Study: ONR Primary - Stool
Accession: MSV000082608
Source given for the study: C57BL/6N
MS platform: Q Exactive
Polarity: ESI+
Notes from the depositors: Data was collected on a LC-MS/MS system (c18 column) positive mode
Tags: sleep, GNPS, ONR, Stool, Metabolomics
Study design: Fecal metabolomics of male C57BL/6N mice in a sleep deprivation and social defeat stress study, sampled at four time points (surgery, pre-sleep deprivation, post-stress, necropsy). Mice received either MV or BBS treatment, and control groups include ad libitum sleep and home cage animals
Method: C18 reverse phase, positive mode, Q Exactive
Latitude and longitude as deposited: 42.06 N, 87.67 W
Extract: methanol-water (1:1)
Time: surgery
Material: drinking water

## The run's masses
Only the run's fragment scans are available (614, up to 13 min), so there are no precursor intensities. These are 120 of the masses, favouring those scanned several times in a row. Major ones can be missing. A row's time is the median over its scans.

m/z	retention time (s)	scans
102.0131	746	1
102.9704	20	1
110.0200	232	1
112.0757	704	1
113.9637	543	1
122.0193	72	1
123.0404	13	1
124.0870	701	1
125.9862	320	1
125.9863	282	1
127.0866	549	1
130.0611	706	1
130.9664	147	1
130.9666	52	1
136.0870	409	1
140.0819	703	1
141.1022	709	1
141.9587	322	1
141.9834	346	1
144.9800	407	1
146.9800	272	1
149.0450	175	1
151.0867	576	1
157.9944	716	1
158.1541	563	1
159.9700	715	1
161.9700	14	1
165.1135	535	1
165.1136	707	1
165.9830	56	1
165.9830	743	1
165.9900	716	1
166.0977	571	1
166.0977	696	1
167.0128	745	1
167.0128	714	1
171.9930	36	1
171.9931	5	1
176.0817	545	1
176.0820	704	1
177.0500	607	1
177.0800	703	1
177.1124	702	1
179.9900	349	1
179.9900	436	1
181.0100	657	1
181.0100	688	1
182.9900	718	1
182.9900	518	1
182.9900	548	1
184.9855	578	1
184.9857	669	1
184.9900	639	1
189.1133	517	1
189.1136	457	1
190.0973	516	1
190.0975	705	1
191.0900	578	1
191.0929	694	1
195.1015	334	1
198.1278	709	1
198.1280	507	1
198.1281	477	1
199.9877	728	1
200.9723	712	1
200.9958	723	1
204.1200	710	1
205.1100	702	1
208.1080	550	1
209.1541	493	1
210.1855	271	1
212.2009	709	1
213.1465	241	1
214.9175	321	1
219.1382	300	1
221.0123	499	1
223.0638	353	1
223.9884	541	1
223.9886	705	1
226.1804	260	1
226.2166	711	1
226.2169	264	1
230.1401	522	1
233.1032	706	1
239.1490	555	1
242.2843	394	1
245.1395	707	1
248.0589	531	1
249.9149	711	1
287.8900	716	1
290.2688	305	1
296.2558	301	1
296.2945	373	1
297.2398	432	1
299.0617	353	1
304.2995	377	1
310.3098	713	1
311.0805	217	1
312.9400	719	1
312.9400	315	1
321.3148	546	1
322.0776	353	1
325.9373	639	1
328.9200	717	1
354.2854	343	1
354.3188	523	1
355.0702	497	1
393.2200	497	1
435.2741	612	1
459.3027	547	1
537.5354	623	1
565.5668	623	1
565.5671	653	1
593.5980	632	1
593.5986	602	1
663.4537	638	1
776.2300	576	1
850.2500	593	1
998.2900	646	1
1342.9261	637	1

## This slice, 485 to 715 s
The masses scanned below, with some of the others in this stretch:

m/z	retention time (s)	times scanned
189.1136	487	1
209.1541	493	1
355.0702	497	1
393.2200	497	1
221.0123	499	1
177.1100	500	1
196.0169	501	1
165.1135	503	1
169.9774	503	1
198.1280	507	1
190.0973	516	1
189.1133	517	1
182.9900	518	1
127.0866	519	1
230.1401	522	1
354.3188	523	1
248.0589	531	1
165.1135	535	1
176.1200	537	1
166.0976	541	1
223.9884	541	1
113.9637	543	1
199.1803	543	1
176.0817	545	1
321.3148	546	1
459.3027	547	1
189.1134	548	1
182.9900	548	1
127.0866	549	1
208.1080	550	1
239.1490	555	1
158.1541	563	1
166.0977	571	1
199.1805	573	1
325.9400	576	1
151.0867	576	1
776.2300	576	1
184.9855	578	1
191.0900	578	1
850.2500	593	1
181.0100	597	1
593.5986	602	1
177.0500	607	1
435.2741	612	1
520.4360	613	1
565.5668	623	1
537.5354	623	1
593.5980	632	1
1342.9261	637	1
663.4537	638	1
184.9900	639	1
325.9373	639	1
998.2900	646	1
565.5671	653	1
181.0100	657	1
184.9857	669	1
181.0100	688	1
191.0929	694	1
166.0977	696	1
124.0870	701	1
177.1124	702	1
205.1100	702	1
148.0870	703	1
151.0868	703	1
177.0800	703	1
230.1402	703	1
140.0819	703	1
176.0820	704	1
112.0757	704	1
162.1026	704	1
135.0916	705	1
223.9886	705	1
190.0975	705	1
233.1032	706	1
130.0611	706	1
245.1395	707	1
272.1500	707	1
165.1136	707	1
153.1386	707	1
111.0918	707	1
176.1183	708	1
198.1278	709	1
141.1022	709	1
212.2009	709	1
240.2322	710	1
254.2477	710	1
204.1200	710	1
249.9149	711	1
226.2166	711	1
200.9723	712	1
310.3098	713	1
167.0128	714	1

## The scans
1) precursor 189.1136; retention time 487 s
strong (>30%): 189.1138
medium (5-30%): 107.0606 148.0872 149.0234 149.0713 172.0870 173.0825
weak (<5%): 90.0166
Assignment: Composition C10H13N4+; not identified further.
Peak assignments: m/z 189.1138 C10H13N4+ precursor; m/z 173.0825 C9H9N4+; m/z 172.0870 C10H10N3+; m/z 148.0872 C8H10N3+; m/z 107.0606 C6H7N2+

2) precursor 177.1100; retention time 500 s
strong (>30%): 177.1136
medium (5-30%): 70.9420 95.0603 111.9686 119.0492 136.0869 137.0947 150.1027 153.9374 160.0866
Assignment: No confident formula. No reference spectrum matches.

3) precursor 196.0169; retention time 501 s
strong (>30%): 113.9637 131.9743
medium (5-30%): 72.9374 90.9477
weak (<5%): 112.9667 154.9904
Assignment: Likely inorganic or metal-containing ion.

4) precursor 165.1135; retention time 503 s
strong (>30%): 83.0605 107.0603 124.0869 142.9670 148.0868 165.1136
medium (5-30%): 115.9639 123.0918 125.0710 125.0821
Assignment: Composition C8H13N4+; not identified further.
Peak assignments: m/z 165.1136 C8H13N4+ precursor; m/z 148.0868 C8H10N3+; m/z 125.0821 C5H9N4+; m/z 124.0869 C6H10N3+; m/z 123.0918 C7H11N2+; m/z 107.0603 C6H7N2+; m/z 83.0605 C4H7N2+

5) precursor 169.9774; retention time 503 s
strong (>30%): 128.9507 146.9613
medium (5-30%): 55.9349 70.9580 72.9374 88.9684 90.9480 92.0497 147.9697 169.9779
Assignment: Likely inorganic or metal-containing ion.

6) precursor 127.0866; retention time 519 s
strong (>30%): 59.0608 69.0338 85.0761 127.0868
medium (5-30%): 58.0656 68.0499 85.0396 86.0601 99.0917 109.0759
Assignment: Composition C6H11N2O+; not identified further.
Peak assignments: m/z 127.0868 C6H11N2O+ precursor; m/z 109.0759 C6H9N2+; m/z 99.0917 C5H11N2+; m/z 86.0601 C4H8NO+; m/z 85.0761 C4H9N2+; m/z 85.0396 C3H5N2O+; m/z 69.0338 C4H5O+; m/z 68.0499 C4H6N+; m/z 59.0608 C2H7N2+; m/z 58.0656 C3H8N+

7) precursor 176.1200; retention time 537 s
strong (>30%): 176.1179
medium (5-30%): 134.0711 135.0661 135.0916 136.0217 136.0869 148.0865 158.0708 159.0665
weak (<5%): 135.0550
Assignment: Composition C10H14N3+; not identified further.
Peak assignments: m/z 176.1179 C10H14N3+ precursor; m/z 148.0865 C8H10N3+; m/z 136.0869 C7H10N3+; m/z 135.0916 C8H11N2+; m/z 134.0711 C7H8N3+

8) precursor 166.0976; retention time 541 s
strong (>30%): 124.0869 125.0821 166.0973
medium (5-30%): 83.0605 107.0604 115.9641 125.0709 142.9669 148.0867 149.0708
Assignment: C8H12N3O+; most likely C8H11N3O as [M+H]+. No structure assigned.
Peak assignments: m/z 166.0973 C8H12N3O+ precursor; m/z 149.0708 C8H9N2O+; m/z 148.0867 C8H10N3+; m/z 125.0709 C6H9N2O+; m/z 124.0869 C6H10N3+; m/z 107.0604 C6H7N2+; m/z 83.0605 C4H7N2+

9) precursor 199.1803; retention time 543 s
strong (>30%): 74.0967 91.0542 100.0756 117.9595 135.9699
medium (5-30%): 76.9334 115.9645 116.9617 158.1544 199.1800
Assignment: C11H23N2O+; most likely C11H22N2O as [M+H]+. No structure assigned.
Candidates for C11H22N2O [M+H]+, with the chance of each: 3-cyclohexyl-1,1-diethylurea, CCN(CC)C(=O)NC1CCCCC1: 38%; other: 62%
Peak assignments: m/z 199.1800 C11H23N2O+ precursor; m/z 158.1544 C9H20NO+; m/z 100.0756 C5H10NO+; m/z 91.0542 C7H7+; m/z 74.0967 C4H12N+

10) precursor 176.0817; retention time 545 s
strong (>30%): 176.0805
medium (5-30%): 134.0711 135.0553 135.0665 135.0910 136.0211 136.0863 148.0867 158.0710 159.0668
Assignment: Composition C9H10N3O+; not identified further.
Peak assignments: m/z 176.0805 C9H10N3O+ precursor; m/z 158.0710 C9H8N3+; m/z 148.0867 C8H10N3+; m/z 135.0553 C7H7N2O+; m/z 134.0711 C7H8N3+

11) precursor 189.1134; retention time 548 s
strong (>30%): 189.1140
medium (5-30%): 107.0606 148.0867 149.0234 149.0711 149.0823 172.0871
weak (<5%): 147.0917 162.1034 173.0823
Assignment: Composition C10H13N4+; not identified further.
Peak assignments: m/z 189.1140 C10H13N4+ precursor; m/z 173.0823 C9H9N4+; m/z 172.0871 C10H10N3+; m/z 162.1034 C9H12N3+; m/z 149.0823 C7H9N4+; m/z 148.0867 C8H10N3+; m/z 147.0917 C9H11N2+; m/z 107.0606 C6H7N2+

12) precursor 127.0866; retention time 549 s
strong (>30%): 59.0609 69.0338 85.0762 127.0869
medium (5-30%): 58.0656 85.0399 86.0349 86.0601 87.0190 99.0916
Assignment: C6H11N2O+; most likely C6H10N2O as [M+H]+. No structure assigned.
Candidates for C6H10N2O [M+H]+, with the chance of each: 2,4-dimethyl-4,5-dihydro-1H-pyrimidin-6-one, CC1=NC(C)CC(=O)N1: 39%; other: 61%
Peak assignments: m/z 127.0869 C6H11N2O+ precursor; m/z 99.0916 C5H11N2+; m/z 86.0601 C4H8NO+; m/z 85.0762 C4H9N2+; m/z 85.0399 C3H5N2O+; m/z 69.0338 C4H5O+; m/z 59.0609 C2H7N2+; m/z 58.0656 C3H8N+

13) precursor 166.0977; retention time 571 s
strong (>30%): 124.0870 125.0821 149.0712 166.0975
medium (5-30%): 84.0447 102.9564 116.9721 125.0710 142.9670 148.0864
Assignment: Composition C8H12N3O+; not identified further.
Peak assignments: m/z 166.0975 C8H12N3O+ precursor; m/z 149.0712 C8H9N2O+; m/z 148.0864 C8H10N3+; m/z 125.0710 C6H9N2O+; m/z 124.0870 C6H10N3+; m/z 84.0447 C4H6NO+

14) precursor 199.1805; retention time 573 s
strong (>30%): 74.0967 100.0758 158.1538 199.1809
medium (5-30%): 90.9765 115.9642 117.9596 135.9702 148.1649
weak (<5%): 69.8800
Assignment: Composition C11H23N2O+; not identified further. Likely class: Organic carbonic acids and derivatives.
Peak assignments: m/z 199.1809 C11H23N2O+ precursor; m/z 158.1538 C9H20NO+; m/z 100.0758 C5H10NO+; m/z 74.0967 C4H12N+

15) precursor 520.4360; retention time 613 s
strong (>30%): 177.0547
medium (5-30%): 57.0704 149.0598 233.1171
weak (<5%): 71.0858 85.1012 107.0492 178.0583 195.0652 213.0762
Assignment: C32H58NO4+; most likely C32H54O4 as [M+NH4]+. No structure assigned.
Peak assignments: m/z 233.1171 C14H17O3+; m/z 177.0547 C10H9O3+; m/z 149.0598 C9H9O2+; m/z 107.0492 C7H7O+; m/z 85.1012 C6H13+; m/z 71.0858 C5H11+; m/z 57.0704 C4H9+

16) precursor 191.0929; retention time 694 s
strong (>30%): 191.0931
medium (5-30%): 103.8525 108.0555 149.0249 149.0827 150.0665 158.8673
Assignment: Composition C9H11N4O+; not identified further.
Peak assignments: m/z 191.0931 C9H11N4O+ precursor; m/z 150.0665 C7H8N3O+; m/z 149.0827 C7H9N4+; m/z 108.0555 C5H6N3+

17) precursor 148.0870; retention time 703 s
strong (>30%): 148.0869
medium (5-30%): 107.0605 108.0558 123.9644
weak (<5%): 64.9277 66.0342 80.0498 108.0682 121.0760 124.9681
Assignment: Composition C8H10N3+; not identified further. May be an in-source fragment.
Peak assignments: m/z 148.0869 C8H10N3+ precursor; m/z 121.0760 C7H9N2+; m/z 108.0682 C6H8N2+•; m/z 108.0558 C5H6N3+; m/z 107.0605 C6H7N2+; m/z 80.0498 C5H6N+; m/z 66.0342 C4H4N+

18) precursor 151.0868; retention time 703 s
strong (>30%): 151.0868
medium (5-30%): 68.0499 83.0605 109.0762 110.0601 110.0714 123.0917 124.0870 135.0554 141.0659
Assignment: Composition C8H11N2O+; not identified further.
Peak assignments: m/z 151.0868 C8H11N2O+ precursor; m/z 135.0554 C7H7N2O+; m/z 123.0917 C7H11N2+; m/z 110.0601 C6H8NO+; m/z 109.0762 C6H9N2+; m/z 83.0605 C4H7N2+; m/z 68.0499 C4H6N+

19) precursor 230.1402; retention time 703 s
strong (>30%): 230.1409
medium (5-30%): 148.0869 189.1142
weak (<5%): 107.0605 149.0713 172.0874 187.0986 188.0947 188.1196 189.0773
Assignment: C12H16N5+; most likely C12H15N5 as [M+H]+. No structure assigned.
Candidates for C12H15N5 [M+H]+, with the chance of each: Cc1cc(Nc2cc(C)nc(C)n2)nc(C)n1: 32%; other: 68%
Peak assignments: m/z 230.1409 C12H16N5+ precursor; m/z 189.1142 C10H13N4+; m/z 187.0986 C10H11N4+; m/z 172.0874 C10H10N3+; m/z 148.0869 C8H10N3+; m/z 107.0605 C6H7N2+

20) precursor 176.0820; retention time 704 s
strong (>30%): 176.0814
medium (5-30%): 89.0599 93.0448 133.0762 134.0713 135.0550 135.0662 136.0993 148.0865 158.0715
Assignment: Composition C9H10N3O+; not identified further.
Peak assignments: m/z 176.0814 C9H10N3O+ precursor; m/z 158.0715 C9H8N3+; m/z 148.0865 C8H10N3+; m/z 135.0550 C7H7N2O+; m/z 134.0713 C7H8N3+; m/z 133.0762 C8H9N2+; m/z 93.0448 C5H5N2+

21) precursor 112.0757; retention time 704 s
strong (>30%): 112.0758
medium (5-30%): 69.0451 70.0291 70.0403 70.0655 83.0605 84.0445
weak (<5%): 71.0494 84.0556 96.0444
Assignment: C6H10NO+; most likely C6H9NO as [M+H]+. No structure assigned.
Candidates for C6H9NO [M+H]+, with the chance of each: N-Vinyl-2-pyrrolidone, C=CN1CCCC1=O: 8%; 2-methyl-3,5-dihydro-2H-pyridin-4-one, CC1CC(=O)CC=N1: 5%; Cc1nc(C)c(C)o1: 4%; 4-[(E)-prop-1-enyl]azetidin-2-one, CC=CC1CC(=O)N1: 3%; other: 80%
Peak assignments: m/z 112.0758 C6H10NO+ precursor; m/z 96.0444 C5H6NO+; m/z 84.0445 C4H6NO+; m/z 71.0494 C4H7O+; m/z 70.0655 C4H8N+; m/z 70.0291 C3H4NO+

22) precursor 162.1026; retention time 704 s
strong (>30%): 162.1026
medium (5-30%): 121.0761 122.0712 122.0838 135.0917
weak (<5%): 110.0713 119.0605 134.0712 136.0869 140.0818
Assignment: Composition C9H12N3+; not identified further.
Peak assignments: m/z 162.1026 C9H12N3+ precursor; m/z 136.0869 C7H10N3+; m/z 135.0917 C8H11N2+; m/z 134.0712 C7H8N3+; m/z 122.0838 C7H10N2+•; m/z 122.0712 C6H8N3+; m/z 121.0761 C7H9N2+; m/z 119.0605 C7H7N2+; m/z 110.0713 C5H8N3+

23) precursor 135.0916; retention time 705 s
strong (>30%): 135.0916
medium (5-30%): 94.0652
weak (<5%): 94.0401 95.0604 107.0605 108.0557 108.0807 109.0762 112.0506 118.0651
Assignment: Composition C8H11N2+; not identified further.
Peak assignments: m/z 135.0916 C8H11N2+ precursor; m/z 118.0651 C8H8N+; m/z 109.0762 C6H9N2+; m/z 108.0807 C7H10N+; m/z 107.0605 C6H7N2+; m/z 95.0604 C5H7N2+; m/z 94.0652 C6H8N+

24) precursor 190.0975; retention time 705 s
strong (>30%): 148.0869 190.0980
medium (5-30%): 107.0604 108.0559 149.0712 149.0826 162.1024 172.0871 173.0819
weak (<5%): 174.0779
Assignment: Composition C10H12N3O+; not identified further.
Peak assignments: m/z 190.0980 C10H12N3O+ precursor; m/z 174.0779 C10H10N2O+•; m/z 172.0871 C10H10N3+; m/z 162.1024 C9H12N3+; m/z 149.0826 C9H11NO+•; m/z 149.0712 C8H9N2O+; m/z 148.0869 C8H10N3+; m/z 108.0559 C5H6N3+; m/z 107.0604 C6H7N2+

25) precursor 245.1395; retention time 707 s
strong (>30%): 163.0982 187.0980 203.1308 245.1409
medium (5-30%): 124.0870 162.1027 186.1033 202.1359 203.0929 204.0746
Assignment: C13H17N4O+ fits the precursor's mass; [M+H]+ of C13H16N4O. Structure not assigned.
Peak assignments: m/z 245.1409 C13H17N4O+ precursor; m/z 203.0929 C10H11N4O+; m/z 187.0980 C10H11N4+; m/z 186.1033 C11H12N3+; m/z 163.0982 C8H11N4+; m/z 162.1027 C9H12N3+; m/z 124.0870 C6H10N3+

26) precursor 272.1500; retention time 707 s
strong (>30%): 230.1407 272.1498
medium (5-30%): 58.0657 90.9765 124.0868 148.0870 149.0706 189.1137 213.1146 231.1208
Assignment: Composition C14H18N5O+; not identified further. This ion alone may not settle the call.
Peak assignments: m/z 272.1498 C14H18N5O+ precursor; m/z 230.1407 C12H16N5+; m/z 189.1137 C10H13N4+; m/z 149.0706 C8H9N2O+; m/z 148.0870 C8H10N3+; m/z 124.0868 C6H10N3+; m/z 58.0657 C3H8N+

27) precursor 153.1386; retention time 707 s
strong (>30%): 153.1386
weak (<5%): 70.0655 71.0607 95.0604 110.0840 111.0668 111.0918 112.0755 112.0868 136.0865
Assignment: Composition C9H17N2+; not identified further.
Peak assignments: m/z 153.1386 C9H17N2+ precursor; m/z 111.0918 C6H11N2+; m/z 95.0604 C5H7N2+; m/z 71.0607 C3H7N2+; m/z 70.0655 C4H8N+

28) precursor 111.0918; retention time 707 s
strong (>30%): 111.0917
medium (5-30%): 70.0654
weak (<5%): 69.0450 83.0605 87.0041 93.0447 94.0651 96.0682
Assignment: Composition C6H11N2+; not identified further.
Peak assignments: m/z 111.0917 C6H11N2+ precursor; m/z 83.0605 C4H7N2+; m/z 70.0654 C4H8N+; m/z 69.0450 C3H5N2+

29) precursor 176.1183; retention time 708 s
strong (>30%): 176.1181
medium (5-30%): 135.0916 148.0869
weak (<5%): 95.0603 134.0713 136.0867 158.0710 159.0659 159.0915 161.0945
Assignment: Composition C10H14N3+; not identified further.
Peak assignments: m/z 176.1181 C10H14N3+ precursor; m/z 161.0945 C9H11N3+•; m/z 159.0915 C10H11N2+; m/z 148.0869 C8H10N3+; m/z 136.0867 C7H10N3+; m/z 135.0916 C8H11N2+; m/z 134.0713 C7H8N3+; m/z 95.0603 C5H7N2+

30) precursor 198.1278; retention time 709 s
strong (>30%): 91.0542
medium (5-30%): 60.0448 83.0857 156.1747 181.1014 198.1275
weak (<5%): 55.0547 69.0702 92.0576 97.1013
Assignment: Composition C14H16N+; not identified further.
Peak assignments: m/z 198.1275 C14H16N+ precursor; m/z 181.1014 C14H13+; m/z 91.0542 C7H7+; m/z 83.0857 C6H11+; m/z 69.0702 C5H9+

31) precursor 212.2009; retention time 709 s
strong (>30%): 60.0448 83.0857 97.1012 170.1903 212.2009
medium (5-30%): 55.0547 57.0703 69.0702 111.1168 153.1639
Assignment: Composition C13H26NO+; not identified further.
Peak assignments: m/z 212.2009 C13H26NO+ precursor; m/z 170.1903 C11H24N+; m/z 153.1639 C11H21+; m/z 111.1168 C8H15+; m/z 97.1012 C7H13+; m/z 83.0857 C6H11+; m/z 69.0702 C5H9+; m/z 60.0448 C2H6NO+; m/z 57.0703 C4H9+; m/z 55.0547 C4H7+

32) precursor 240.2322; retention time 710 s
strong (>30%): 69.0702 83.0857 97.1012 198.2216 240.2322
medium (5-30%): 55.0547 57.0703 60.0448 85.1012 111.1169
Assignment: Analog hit: N-(10-hydroxy-10-methylundecyl)acetamide | CC(=O)NCCCCCCCCCC(C)(C)O | [M+H-H2O]+ | delta +14.0157 | +CH2. Ion formula C15H30NO+. Probably one more CH2 (methylated form or homolog); the site is not known. Treat the relationship as a lead only.
Peak assignments: m/z 240.2322 C15H30NO+ precursor; m/z 198.2216 C13H28N+; m/z 111.1169 C8H15+; m/z 97.1012 C7H13+; m/z 85.1012 C6H13+; m/z 83.0857 C6H11+; m/z 69.0702 C5H9+; m/z 60.0448 C2H6NO+; m/z 57.0703 C4H9+; m/z 55.0547 C4H7+

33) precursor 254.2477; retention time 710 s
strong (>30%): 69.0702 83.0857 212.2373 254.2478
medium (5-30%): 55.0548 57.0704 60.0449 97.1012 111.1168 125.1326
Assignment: Composition C16H32NO+; not identified further.
Peak assignments: m/z 254.2478 C16H32NO+ precursor; m/z 212.2373 C14H30N+; m/z 125.1326 C9H17+; m/z 111.1168 C8H15+; m/z 97.1012 C7H13+; m/z 83.0857 C6H11+; m/z 69.0702 C5H9+; m/z 60.0449 C2H6NO+; m/z 57.0704 C4H9+; m/z 55.0548 C4H7+

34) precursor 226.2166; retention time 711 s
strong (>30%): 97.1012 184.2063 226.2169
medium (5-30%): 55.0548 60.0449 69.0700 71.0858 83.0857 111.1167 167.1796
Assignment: Composition C14H28NO+; not identified further.
Peak assignments: m/z 226.2169 C14H28NO+ precursor; m/z 184.2063 C12H26N+; m/z 167.1796 C12H23+; m/z 111.1167 C8H15+; m/z 97.1012 C7H13+; m/z 83.0857 C6H11+; m/z 71.0858 C5H11+; m/z 69.0700 C5H9+; m/z 60.0449 C2H6NO+; m/z 55.0548 C4H7+

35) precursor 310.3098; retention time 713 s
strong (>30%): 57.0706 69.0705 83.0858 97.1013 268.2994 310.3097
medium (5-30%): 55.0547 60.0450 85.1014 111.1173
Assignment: Composition C20H40NO+; not identified further.
Peak assignments: m/z 310.3097 C20H40NO+ precursor; m/z 268.2994 C18H38N+; m/z 111.1173 C8H15+; m/z 97.1013 C7H13+; m/z 85.1014 C6H13+; m/z 83.0858 C6H11+; m/z 69.0705 C5H9+; m/z 60.0450 C2H6NO+; m/z 57.0706 C4H9+; m/z 55.0547 C4H7+

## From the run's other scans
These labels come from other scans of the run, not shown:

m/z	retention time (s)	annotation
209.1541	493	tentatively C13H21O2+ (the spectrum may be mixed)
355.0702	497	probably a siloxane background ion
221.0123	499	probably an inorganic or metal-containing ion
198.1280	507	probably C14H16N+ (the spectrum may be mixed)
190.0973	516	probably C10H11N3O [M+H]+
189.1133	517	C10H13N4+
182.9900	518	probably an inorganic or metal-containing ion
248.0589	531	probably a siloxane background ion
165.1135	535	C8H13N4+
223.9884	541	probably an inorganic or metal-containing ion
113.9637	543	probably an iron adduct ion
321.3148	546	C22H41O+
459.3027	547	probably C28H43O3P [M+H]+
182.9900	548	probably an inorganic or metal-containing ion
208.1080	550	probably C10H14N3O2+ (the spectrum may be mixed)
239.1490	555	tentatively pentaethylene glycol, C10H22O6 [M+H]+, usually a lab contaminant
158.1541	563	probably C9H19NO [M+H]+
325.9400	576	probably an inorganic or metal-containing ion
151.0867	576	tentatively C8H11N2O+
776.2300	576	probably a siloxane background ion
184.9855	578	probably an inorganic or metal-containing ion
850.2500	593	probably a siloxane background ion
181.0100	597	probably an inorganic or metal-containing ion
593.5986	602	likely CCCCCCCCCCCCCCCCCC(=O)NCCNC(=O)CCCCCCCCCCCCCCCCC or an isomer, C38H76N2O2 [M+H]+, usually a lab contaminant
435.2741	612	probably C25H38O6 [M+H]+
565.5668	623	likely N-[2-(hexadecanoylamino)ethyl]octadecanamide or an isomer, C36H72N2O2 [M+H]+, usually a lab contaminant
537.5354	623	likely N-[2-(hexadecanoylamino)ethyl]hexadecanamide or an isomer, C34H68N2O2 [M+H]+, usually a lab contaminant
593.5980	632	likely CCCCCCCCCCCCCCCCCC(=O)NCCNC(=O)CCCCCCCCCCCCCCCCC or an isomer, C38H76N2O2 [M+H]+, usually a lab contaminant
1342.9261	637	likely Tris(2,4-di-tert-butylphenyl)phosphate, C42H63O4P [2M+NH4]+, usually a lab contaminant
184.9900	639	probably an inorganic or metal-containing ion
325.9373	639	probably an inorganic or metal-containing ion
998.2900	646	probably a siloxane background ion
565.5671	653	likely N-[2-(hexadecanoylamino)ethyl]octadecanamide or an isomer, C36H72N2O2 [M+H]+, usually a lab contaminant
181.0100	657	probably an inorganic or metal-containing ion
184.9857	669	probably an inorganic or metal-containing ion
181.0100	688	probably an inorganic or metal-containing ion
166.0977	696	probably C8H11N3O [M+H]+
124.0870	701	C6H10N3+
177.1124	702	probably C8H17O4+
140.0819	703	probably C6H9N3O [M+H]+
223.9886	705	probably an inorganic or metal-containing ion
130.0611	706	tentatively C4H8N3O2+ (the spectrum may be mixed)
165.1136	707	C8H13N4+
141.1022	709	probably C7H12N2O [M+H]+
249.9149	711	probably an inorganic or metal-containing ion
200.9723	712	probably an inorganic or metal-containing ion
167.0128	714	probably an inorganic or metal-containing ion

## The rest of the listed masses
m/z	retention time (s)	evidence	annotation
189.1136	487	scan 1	C10H13N4+
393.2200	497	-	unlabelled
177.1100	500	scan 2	unlabelled
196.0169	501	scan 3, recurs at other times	probably an inorganic or metal-containing ion (perhaps background, or a peak's tail)
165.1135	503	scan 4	C8H13N4+
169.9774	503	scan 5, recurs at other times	probably an inorganic or metal-containing ion (perhaps background, or a peak's tail)
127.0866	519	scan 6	C6H11N2O+
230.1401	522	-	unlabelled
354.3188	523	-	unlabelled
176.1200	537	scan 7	C10H14N3+
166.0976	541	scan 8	probably C8H11N3O [M+H]+
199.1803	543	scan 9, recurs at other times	probably C11H22N2O [M+H]+ (perhaps background, or a peak's tail)
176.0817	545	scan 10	C9H10N3O+
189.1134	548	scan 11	C10H13N4+
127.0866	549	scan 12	probably C6H10N2O [M+H]+
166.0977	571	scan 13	C8H12N3O+
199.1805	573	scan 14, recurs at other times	C11H23N2O+ (perhaps background, or a peak's tail)
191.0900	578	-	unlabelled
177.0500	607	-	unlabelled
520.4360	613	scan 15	probably C32H54O4 [M+NH4]+
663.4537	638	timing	probably [M+H]+ of the molecule that gives 1342.9261 (likely Tris(2,4-di-tert-butylphenyl)phosphate), usually a lab contaminant
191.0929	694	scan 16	C9H11N4O+
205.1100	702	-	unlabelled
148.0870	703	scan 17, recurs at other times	C8H10N3+ (perhaps background, or a peak's tail)
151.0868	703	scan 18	C8H11N2O+
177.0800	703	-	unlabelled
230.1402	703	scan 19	probably C12H15N5 [M+H]+
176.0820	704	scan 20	C9H10N3O+
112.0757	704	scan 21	probably C6H9NO [M+H]+
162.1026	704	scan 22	C9H12N3+
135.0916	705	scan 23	C8H11N2+
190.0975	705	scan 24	C10H12N3O+
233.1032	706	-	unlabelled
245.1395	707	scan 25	probably C13H16N4O [M+H]+
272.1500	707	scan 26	probably C14H18N5O+
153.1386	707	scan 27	C9H17N2+
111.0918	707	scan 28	C6H11N2+
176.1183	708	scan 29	C10H14N3+
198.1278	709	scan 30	C14H16N+
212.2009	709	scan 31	C13H26NO+
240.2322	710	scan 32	C15H30NO+
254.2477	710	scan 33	C16H32NO+
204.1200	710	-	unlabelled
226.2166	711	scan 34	C14H28NO+
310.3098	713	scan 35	C20H40NO+

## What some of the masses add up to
- At 637 s, 2 masses probably come from one molecule, likely Tris(2,4-di-tert-butylphenyl)phosphate (C42H63O4P), usually a lab contaminant: 1342.9261 [2M+NH4]+ and 663.4537 [M+H]+.